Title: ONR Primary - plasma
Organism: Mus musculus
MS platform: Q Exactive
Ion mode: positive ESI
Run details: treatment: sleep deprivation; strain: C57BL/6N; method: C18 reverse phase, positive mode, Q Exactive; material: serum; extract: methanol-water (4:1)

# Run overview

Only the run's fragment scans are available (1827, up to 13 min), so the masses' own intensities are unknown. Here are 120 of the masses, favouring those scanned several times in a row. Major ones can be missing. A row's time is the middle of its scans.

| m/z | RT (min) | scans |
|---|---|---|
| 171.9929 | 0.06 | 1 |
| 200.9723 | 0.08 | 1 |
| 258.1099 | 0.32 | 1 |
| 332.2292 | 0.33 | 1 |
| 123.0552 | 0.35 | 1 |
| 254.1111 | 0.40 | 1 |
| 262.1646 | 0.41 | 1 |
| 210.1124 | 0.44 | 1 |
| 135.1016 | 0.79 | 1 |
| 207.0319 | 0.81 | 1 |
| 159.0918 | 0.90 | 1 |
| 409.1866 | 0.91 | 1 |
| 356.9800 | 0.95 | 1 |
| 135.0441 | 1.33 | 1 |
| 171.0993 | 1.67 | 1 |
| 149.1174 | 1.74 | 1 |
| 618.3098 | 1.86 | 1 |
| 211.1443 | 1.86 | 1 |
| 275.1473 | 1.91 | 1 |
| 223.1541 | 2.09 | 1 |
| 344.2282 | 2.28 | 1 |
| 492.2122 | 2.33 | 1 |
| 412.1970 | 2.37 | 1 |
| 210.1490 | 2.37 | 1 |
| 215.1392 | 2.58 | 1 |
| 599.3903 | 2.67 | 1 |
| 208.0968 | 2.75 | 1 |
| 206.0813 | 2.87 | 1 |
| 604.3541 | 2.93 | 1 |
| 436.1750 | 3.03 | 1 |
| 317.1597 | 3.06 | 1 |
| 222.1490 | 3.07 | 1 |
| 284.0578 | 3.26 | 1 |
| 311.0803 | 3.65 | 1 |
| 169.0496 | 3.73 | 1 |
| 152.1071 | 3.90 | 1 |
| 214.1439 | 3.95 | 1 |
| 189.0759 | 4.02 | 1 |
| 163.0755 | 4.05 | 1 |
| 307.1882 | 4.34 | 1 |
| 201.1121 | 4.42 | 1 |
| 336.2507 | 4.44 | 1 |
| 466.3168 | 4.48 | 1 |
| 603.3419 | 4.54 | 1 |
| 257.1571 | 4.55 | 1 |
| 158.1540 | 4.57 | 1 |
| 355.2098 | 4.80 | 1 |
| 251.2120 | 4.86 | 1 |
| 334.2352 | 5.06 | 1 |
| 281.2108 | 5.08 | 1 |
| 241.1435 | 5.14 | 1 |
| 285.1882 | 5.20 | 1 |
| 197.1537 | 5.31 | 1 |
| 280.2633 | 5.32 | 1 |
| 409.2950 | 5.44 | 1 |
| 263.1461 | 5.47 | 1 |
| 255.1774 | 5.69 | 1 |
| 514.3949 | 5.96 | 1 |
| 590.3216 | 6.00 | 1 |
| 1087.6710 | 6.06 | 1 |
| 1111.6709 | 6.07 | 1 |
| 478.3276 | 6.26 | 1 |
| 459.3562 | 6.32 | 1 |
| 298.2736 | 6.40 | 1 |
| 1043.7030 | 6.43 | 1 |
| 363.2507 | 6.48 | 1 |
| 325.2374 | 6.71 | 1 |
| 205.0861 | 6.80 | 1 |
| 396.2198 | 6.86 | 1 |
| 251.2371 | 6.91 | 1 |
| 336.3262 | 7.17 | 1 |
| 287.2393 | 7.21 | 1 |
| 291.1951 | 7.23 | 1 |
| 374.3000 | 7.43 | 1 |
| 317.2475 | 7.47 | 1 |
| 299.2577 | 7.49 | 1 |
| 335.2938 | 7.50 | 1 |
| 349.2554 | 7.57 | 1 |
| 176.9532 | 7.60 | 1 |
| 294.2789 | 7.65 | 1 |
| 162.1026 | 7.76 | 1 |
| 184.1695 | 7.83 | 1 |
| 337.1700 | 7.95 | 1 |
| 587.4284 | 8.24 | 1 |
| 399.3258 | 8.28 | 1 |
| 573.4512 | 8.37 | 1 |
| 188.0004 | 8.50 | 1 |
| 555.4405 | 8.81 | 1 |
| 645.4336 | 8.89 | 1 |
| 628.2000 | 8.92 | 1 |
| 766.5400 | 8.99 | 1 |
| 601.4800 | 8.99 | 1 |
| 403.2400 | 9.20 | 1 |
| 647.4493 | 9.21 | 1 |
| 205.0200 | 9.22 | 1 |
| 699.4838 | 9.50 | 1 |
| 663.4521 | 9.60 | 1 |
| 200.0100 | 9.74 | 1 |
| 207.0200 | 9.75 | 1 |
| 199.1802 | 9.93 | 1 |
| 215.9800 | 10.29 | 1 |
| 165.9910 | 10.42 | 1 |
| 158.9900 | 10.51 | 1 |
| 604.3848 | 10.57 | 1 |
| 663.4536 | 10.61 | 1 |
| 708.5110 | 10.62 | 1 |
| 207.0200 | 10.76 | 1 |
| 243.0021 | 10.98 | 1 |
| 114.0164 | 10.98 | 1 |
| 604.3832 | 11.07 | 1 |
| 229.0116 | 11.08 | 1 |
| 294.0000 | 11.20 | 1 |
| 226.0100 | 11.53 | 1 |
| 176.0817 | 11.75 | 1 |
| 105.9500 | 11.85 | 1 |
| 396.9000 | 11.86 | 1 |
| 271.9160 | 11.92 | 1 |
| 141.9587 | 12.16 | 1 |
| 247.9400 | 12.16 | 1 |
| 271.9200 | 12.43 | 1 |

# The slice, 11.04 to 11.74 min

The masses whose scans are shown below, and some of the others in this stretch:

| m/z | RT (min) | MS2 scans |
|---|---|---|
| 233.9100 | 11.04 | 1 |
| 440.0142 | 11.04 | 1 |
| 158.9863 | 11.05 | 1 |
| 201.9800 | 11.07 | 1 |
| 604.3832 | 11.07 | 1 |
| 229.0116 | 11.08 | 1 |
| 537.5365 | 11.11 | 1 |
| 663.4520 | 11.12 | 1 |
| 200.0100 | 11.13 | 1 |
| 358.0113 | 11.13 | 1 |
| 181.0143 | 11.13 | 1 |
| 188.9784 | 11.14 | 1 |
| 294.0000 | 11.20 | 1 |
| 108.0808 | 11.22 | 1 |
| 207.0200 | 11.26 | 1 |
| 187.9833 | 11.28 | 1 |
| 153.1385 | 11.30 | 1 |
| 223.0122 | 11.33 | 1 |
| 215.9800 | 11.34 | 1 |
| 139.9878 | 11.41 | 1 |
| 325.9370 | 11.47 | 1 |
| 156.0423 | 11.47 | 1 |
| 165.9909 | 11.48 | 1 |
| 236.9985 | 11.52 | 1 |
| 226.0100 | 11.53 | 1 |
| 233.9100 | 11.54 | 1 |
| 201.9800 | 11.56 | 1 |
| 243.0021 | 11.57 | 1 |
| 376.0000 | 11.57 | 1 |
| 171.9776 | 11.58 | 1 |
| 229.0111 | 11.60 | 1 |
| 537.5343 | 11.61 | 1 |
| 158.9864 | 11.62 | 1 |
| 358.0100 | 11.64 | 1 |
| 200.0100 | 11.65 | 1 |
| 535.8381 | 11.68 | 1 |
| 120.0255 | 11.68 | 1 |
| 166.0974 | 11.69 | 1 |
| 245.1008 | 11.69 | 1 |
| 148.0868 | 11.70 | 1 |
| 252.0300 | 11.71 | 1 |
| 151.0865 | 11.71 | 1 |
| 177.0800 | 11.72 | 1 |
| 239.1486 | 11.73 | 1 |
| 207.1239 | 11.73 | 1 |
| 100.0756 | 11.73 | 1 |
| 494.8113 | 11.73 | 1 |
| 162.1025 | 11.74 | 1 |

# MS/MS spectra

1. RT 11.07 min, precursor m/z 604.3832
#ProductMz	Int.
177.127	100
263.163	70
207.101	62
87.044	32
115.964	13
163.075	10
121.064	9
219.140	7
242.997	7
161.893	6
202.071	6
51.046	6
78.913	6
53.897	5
[M+NH4]+ of C34H50O8, probably Cc1cc(CCC(=O)OCCOCCOCCOC(=O)CCc2cc(C)c(O)c(C(C)(C)C)c2)cc(C(C)(C)C)c1O. (p = 0.83). Class: Benzene and substituted derivatives.
Candidates for C34H50O8 [M+NH4]+, with the chance of each:
  Cc1cc(CCC(=O)OCCOCCOCCOC(=O)CCc2cc(C)c(O)c(C(C)(C)C)c2)cc(C(C)(C)C)c1O: 83%
  not listed: 17%
Assigned peaks:
  m/z 263.163 C16H23O3+ from *CCOC(=O)CCc1cc(C)c(O)c(C(C)(C)C)c1
  m/z 207.101 C12H15O3+
  m/z 202.071 C8H12NO5+
  m/z 177.127 C12H17O+ from *Cc1cc(C)c(O)c(C(C)(C)C)c1
  m/z 163.075 C10H11O2+
  m/z 121.064 C8H9O+
  m/z 87.044 C4H7O2+

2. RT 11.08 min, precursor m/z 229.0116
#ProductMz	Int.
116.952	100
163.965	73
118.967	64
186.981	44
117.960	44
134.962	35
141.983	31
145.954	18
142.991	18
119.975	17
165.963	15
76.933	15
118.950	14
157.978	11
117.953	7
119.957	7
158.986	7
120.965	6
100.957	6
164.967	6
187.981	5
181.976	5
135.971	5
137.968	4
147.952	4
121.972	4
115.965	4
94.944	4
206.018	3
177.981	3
Likely inorganic or metal-containing ion. (p = 0.80)

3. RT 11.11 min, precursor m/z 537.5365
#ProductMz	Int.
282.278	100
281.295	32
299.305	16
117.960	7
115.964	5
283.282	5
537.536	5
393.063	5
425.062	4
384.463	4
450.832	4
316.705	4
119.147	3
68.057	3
Tentatively N-[2-(hexadecanoylamino)ethyl]hexadecanamide, CCCCCCCCCCCCCCCC(=O)NCCNC(=O)CCCCCCCCCCCCCCC or a related isomer (C34H68N2O2, [M+H]+). (p = 0.65). Class: Fatty Acyls. This scan alone may not settle the call.
Assigned peaks:
  m/z 537.536 C34H69N2O2+ precursor
  m/z 299.305 C18H39N2O+
  m/z 282.278 C18H36NO+
  m/z 281.295 C18H37N2+

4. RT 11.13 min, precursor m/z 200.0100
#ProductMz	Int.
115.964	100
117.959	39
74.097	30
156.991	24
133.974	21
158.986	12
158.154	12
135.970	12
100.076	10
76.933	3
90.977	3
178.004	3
Likely inorganic or metal-containing ion. (p = 0.80)

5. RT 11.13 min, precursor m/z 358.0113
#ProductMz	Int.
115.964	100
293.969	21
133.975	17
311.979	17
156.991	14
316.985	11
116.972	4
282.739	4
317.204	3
Likely inorganic or metal-containing ion. (p = 0.80)

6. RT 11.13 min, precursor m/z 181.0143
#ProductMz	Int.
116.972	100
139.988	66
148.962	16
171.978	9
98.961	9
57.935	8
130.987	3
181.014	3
Likely inorganic or metal-containing ion. (p = 0.80)

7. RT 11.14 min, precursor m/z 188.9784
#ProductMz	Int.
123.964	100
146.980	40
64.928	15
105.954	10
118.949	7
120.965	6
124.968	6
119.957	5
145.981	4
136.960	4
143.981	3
Likely inorganic or metal-containing ion. (p = 0.80)

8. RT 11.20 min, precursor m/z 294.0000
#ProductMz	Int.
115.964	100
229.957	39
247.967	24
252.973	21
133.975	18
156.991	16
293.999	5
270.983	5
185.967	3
Likely inorganic or metal-containing ion. (p = 0.80)

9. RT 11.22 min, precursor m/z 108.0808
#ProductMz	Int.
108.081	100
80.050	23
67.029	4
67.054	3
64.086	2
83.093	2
C7H10N+; most likely C7H9N as [M+H]+. No structure assigned. (p = 0.81).
Candidates for C7H10N [M]+, with the chance of each:
  1-ethylpyridin-1-ium, CC[n+]1ccccc1: 13%
  not listed: 87%
Assigned peaks:
  m/z 108.081 C7H10N+ precursor
  m/z 80.050 C5H6N+ (loss of C2H4)
  m/z 67.054 C5H7+ (loss of C2H3N)

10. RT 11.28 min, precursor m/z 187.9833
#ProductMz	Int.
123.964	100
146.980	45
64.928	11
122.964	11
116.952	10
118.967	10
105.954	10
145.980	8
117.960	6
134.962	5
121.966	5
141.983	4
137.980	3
Likely inorganic or metal-containing ion. (p = 0.80)

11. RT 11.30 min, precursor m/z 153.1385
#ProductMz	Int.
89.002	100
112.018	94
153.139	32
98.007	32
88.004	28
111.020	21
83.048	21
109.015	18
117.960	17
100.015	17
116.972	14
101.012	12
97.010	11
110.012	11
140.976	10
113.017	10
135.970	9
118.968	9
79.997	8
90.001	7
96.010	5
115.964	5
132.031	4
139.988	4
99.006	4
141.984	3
Ion formula C9H17N2+; adduct and structure open. This ion alone may not settle the call. Much of the strong signal is not assigned to this ion.

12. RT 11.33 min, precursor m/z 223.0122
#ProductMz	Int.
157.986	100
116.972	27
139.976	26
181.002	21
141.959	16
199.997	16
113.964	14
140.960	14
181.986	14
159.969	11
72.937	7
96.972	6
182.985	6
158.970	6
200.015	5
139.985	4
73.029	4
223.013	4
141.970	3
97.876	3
Likely inorganic or metal-containing ion. (p = 0.80)

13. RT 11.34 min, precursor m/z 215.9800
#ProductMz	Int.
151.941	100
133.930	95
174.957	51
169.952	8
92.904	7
Likely inorganic or metal-containing ion. (p = 0.80)

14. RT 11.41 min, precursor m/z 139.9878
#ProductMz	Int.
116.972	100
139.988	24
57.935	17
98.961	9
Likely inorganic or metal-containing ion. This scan alone may not settle the call. (p = 0.78)

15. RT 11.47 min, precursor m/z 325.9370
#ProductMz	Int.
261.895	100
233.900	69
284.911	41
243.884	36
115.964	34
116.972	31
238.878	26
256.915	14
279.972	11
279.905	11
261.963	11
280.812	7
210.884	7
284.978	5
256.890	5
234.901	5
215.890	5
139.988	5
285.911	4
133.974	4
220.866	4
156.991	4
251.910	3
Likely inorganic or metal-containing ion. (p = 0.80)

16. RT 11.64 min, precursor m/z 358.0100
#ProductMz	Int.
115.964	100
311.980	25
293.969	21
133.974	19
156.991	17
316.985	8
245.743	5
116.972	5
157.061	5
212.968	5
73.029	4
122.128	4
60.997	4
Likely inorganic or metal-containing ion. (p = 0.80)

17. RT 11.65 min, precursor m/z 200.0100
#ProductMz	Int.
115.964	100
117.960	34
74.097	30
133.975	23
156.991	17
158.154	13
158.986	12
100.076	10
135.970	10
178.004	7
Likely inorganic or metal-containing ion. (p = 0.80)

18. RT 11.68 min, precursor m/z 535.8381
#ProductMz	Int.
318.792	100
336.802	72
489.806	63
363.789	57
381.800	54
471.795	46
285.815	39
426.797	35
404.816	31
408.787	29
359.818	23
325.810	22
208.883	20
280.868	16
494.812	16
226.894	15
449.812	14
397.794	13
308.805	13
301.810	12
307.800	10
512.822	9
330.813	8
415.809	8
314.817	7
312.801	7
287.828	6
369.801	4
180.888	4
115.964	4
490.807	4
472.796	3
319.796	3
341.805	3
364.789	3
Likely inorganic or metal-containing ion. (p = 0.80)

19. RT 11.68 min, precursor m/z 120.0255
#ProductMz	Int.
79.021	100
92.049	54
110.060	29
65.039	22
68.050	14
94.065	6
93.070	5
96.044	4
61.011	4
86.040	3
Formula: undetermined. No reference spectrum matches.

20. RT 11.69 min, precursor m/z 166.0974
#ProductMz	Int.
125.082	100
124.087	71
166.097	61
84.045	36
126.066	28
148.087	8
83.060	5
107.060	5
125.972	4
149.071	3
Ion formula C8H12N3O+; adduct and structure open. (p = 1.00).
Assigned peaks:
  m/z 166.097 C8H12N3O+ precursor
  m/z 148.087 C8H10N3+ (loss of H2O)
  m/z 126.066 C5H8N3O+ (loss of C3H4)
  m/z 124.087 C6H10N3+ (loss of C2H2O)
  m/z 107.060 C6H7N2+ (loss of C2H5NO)
  m/z 84.045 C4H6NO+ (loss of C4H6N2)
  m/z 83.060 C4H7N2+ (loss of C4H5NO)

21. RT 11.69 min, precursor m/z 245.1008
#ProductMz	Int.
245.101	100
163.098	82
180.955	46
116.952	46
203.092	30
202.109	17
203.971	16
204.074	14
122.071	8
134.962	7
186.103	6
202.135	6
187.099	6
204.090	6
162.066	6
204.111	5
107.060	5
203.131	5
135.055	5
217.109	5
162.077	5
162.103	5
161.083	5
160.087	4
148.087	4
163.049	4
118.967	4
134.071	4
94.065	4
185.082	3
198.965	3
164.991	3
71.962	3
Ion formula probably C10H14N4NaO2+. This ion alone may not settle the call.

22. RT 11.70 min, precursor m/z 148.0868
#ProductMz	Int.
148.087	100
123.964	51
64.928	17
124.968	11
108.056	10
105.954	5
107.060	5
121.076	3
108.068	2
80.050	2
C8H10N3+; most likely C8H9N3 as [M+H]+. No structure assigned.

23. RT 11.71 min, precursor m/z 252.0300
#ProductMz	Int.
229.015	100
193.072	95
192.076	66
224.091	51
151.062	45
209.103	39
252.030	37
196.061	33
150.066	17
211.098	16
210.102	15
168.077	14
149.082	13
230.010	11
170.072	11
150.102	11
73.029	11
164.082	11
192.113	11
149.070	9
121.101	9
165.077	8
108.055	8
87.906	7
Small ions: 151.062 C6H7N4O+, 108.055 C5H6N3+, 73.029 C3H5O2+. Formula: undetermined. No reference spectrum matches.

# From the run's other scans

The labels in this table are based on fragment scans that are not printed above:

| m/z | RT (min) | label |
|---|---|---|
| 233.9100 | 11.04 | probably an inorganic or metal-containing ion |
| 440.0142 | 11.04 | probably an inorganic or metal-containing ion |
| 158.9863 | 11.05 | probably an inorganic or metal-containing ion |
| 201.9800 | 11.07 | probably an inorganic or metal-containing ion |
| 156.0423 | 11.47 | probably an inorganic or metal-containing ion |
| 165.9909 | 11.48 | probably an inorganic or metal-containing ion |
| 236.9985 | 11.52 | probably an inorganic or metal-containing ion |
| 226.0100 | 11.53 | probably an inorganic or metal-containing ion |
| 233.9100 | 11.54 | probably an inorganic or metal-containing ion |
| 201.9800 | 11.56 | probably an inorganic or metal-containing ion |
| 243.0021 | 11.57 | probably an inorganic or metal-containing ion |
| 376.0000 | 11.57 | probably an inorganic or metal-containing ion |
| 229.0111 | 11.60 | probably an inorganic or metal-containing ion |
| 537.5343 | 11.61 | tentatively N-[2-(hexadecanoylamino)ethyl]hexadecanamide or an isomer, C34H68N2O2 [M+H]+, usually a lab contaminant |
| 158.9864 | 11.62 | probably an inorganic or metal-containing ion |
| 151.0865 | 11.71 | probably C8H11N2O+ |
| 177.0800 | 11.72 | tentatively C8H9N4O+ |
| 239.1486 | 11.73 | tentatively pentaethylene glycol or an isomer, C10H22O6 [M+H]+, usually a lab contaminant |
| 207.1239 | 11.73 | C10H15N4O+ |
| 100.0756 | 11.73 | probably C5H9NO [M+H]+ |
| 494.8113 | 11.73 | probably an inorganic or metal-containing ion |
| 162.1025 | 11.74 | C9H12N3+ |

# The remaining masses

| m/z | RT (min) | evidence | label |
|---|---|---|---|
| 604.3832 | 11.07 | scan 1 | likely Cc1cc(CCC(=O)OCCOCCOCCOC(=O)CCc2cc(C)c(O)c(C(C)(C)C)c2)cc(C(C)(C)C)c1O, C34H50O8 [M+NH4]+, usually a lab contaminant |
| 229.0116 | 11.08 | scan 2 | probably an inorganic or metal-containing ion |
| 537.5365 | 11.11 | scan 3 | tentatively N-[2-(hexadecanoylamino)ethyl]hexadecanamide or an isomer, C34H68N2O2 [M+H]+, usually a lab contaminant |
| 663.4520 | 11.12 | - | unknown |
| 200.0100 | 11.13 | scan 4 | probably an inorganic or metal-containing ion |
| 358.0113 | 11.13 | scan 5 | probably an inorganic or metal-containing ion |
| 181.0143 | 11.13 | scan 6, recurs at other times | probably an inorganic or metal-containing ion (perhaps background, or a peak's tail) |
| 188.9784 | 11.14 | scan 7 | probably an inorganic or metal-containing ion |
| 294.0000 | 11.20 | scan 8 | probably an inorganic or metal-containing ion |
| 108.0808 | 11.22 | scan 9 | probably C7H9N [M+H]+ |
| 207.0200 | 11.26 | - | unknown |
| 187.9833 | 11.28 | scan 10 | probably an inorganic or metal-containing ion |
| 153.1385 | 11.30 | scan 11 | probably C9H17N2+ (the spectrum may be mixed) |
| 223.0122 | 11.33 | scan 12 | probably an inorganic or metal-containing ion |
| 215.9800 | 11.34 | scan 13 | probably an inorganic or metal-containing ion |
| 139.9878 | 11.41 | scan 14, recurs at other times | probably an inorganic or metal-containing ion (perhaps background, or a peak's tail) |
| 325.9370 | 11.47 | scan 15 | probably an inorganic or metal-containing ion |
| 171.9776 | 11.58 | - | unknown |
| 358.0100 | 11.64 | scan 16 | probably an inorganic or metal-containing ion |
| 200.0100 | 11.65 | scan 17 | probably an inorganic or metal-containing ion |
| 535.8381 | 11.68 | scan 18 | probably an inorganic or metal-containing ion |
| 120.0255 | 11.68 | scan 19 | unknown |
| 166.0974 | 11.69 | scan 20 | C8H12N3O+ |
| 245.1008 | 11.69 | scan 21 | tentatively C10H14N4NaO2+ |
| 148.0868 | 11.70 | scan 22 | probably C8H9N3 [M+H]+ |
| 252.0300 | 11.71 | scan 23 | unknown |